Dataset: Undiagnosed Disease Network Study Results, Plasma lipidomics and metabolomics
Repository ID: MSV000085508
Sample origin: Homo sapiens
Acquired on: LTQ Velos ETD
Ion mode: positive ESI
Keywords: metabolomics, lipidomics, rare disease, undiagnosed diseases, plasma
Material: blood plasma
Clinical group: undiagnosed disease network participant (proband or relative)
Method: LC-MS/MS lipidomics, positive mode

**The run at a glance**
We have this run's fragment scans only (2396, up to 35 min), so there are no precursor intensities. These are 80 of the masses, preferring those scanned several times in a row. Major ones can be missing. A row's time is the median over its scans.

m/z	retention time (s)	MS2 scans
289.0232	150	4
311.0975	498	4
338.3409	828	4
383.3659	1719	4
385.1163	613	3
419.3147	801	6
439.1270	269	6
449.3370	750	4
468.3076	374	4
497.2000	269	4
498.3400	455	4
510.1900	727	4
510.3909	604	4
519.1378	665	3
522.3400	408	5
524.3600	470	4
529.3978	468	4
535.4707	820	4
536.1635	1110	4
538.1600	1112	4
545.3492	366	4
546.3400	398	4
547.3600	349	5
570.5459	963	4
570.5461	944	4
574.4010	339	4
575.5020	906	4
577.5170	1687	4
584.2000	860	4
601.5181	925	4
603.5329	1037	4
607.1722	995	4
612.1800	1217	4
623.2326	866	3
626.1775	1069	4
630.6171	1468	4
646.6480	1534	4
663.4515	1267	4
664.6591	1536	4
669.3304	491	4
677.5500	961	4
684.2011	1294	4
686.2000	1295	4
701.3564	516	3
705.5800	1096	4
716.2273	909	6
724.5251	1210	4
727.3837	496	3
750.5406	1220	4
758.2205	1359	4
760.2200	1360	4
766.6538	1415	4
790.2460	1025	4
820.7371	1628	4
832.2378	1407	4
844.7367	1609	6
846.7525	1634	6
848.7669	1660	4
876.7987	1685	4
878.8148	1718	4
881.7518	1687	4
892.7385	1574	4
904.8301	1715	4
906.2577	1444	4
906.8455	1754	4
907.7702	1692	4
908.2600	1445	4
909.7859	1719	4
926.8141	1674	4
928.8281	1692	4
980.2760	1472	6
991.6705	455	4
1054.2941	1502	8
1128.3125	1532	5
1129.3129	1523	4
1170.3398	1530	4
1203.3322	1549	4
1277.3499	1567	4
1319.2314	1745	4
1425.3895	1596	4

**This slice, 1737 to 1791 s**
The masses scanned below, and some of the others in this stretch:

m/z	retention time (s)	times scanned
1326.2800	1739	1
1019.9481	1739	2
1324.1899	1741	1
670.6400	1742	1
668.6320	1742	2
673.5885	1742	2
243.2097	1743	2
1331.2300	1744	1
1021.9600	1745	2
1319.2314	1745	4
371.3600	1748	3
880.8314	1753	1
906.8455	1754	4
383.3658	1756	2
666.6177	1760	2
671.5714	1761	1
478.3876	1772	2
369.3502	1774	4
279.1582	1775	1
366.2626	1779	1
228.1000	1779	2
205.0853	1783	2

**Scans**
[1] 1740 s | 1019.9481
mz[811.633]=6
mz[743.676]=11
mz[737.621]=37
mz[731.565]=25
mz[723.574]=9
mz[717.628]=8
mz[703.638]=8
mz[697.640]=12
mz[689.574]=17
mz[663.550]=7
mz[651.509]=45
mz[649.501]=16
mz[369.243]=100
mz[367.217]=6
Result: Tentative composition C72H123O2+. A better scan would help confirm this. Some main peaks are unassigned, so the spectrum may be mixed.

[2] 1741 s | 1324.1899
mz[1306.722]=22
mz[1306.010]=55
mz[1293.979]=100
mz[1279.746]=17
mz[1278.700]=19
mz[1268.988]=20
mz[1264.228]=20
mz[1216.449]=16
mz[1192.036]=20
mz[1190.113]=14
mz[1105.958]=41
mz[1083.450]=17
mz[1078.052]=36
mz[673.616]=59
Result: Tentative composition C90H156NaO4+. This ion alone may not settle the call.

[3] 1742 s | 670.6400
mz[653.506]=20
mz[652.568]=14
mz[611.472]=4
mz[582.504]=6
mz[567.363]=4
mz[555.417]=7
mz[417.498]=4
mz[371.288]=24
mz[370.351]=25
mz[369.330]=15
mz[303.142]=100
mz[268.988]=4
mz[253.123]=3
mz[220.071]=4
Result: Tentative composition C45H82NO2+. What was isolated is the M+2 isotope of that ion.

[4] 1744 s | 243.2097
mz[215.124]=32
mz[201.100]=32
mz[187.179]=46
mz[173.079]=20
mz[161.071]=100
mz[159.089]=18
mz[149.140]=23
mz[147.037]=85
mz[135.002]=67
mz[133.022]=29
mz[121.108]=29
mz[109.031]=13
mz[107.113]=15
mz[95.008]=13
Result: The ion is C18H27+. A better scan would help confirm this. Some main peaks are unassigned, so the spectrum may be mixed.

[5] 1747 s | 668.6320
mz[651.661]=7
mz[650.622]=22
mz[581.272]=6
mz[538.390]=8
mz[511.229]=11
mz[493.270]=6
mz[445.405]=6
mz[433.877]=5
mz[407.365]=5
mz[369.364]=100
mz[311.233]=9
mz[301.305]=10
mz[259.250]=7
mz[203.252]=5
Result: Tentative composition C45H82NO2+. Some main peaks are unassigned, so the spectrum may be mixed.

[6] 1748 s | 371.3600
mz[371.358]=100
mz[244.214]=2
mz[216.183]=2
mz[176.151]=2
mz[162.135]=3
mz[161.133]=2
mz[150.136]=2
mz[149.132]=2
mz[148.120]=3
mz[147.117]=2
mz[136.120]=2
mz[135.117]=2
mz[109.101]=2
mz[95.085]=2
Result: Fragments with one fitting formula: 161.133 C12H17+, 149.132 C11H17+, 147.117 C11H15+, 135.117 C10H15+, 109.101 C8H13+, 95.085 C7H11+.

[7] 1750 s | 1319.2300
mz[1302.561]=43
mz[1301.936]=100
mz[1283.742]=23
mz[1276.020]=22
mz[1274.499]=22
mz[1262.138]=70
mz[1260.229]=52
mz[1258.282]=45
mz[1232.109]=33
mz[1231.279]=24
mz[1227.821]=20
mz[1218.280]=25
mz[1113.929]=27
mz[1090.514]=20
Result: The ion is C90H160NO4+. This ion alone may not settle the call.

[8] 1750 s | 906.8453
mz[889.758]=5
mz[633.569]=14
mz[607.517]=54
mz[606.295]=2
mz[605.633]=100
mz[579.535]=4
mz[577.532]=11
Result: Tentative composition C57H112NO6+. A better scan would help confirm this.

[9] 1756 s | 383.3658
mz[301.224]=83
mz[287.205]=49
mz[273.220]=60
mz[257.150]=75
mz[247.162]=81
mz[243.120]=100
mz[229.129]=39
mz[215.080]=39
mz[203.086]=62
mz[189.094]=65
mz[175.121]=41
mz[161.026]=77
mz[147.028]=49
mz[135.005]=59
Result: The ion is C28H47+. A better scan would help confirm this. Some main peaks are unassigned, so the spectrum may be mixed.

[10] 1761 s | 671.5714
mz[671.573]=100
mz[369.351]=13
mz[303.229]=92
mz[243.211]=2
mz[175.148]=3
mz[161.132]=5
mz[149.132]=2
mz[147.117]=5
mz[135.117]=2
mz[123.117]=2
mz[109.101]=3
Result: A weak lead: CE 18:2, C45H76O2, [M+Na]+.
Peaks:
  147.117 C11H15+
  161.132 C12H17+
  303.229 C18H32NaO2+
  369.351 C27H45+
  671.573 C45H76NaO2+ (precursor)

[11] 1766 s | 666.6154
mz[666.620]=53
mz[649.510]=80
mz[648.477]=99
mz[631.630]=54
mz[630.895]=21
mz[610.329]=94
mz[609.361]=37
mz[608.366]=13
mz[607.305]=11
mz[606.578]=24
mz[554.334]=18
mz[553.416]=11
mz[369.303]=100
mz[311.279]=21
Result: Comes out with scan 10, and together they fit one molecule, C45H76O2, as [M+Na]+ there and [M+NH4]+ here. The ion is then C45H80NO2+.

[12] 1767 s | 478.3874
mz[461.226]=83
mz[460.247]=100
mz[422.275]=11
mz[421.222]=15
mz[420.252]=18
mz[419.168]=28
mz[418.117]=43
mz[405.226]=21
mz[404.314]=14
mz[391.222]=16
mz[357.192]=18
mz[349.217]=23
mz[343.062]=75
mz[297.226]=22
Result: Tentative composition C29H52NO4+. Some main peaks are unassigned, so the spectrum may be mixed.

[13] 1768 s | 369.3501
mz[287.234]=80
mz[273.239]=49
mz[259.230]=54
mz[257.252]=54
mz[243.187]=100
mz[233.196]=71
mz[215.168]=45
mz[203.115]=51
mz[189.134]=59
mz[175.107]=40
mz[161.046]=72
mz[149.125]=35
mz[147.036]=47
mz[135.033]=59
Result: Tentative composition C27H45+. A better scan would help confirm this. Some main peaks are unassigned, so the spectrum may be mixed.

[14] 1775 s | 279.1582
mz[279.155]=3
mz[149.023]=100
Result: C16H23O4+; most likely C16H22O4 as [M+H]+. No structure assigned. Class: Benzene and substituted derivatives.
Candidates for C16H22O4 [M+H]+, with the chance of each:
  Dibutyl phthalate, CCCCOC(=O)c1ccccc1C(=O)OCCCC 27%
  Diisobutyl phthalate, CC(C)COC(=O)c1ccccc1C(=O)OCC(C)C 7%
  Octyl hydrogen phthalate, CCCCCCCCOC(=O)c1ccccc1C(=O)O 7%
  not listed 59%
Peaks:
  149.023 C8H5O3+

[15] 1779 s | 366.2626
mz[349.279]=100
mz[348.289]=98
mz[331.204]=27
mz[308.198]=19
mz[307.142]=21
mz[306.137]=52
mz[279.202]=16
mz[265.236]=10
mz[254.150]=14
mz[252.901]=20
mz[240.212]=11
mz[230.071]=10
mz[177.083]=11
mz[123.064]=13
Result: Tentative composition C21H36NO4+. A better scan would help confirm this. Some main peaks are unassigned, so the spectrum may be mixed.

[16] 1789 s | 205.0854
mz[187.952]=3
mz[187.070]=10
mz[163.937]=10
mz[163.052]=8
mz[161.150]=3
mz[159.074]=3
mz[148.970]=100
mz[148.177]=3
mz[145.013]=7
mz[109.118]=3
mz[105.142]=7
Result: The ion is C12H13O3+. A better scan would help confirm this. Some main peaks are unassigned, so the spectrum may be mixed.

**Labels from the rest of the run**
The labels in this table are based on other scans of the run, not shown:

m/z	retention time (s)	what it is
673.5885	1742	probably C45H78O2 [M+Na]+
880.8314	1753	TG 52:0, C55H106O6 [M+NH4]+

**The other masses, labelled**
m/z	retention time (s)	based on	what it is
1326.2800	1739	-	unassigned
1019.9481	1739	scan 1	tentatively C72H123O2+ (the spectrum may be mixed)
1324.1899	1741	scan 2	tentatively C90H156NaO4+
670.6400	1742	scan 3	perhaps an isotope peak of C45H82NO2+
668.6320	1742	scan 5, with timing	probably [M+NH4]+ of the molecule that gives 673.5885 (C45H78O2)
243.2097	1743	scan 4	probably C18H27+ (the spectrum may be mixed)
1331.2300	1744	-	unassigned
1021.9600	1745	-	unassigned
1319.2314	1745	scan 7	probably C90H160NO4+
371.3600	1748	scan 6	unassigned
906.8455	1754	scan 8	tentatively C57H112NO6+
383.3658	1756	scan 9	probably C28H47+ (the spectrum may be mixed)
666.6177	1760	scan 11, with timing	probably [M+NH4]+ of the molecule that gives 671.5714 (tentatively CE 18:2)
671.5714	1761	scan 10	tentatively CE 18:2, C45H76O2 [M+Na]+
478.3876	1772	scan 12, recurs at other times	tentatively C29H52NO4+ (the spectrum may be mixed) (perhaps background, or a peak's tail)
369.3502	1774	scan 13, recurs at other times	tentatively C27H45+ (the spectrum may be mixed) (perhaps background, or a peak's tail)
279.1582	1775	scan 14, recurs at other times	probably C16H22O4 [M+H]+ (perhaps background, or a peak's tail)
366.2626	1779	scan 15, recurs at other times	tentatively C21H36NO4+ (the spectrum may be mixed) (perhaps background, or a peak's tail)
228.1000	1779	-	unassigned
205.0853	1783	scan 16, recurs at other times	probably C12H13O3+ (the spectrum may be mixed) (perhaps background, or a peak's tail)

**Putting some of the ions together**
- At 1742 s, 2 masses probably come from one molecule, C45H78O2: 673.5885 [M+Na]+ and 668.6320 [M+NH4]+.
- At 1761 s, 2 masses probably come from one molecule, tentatively CE 18:2 (C45H76O2): 671.5714 [M+Na]+ and 666.6177 [M+NH4]+.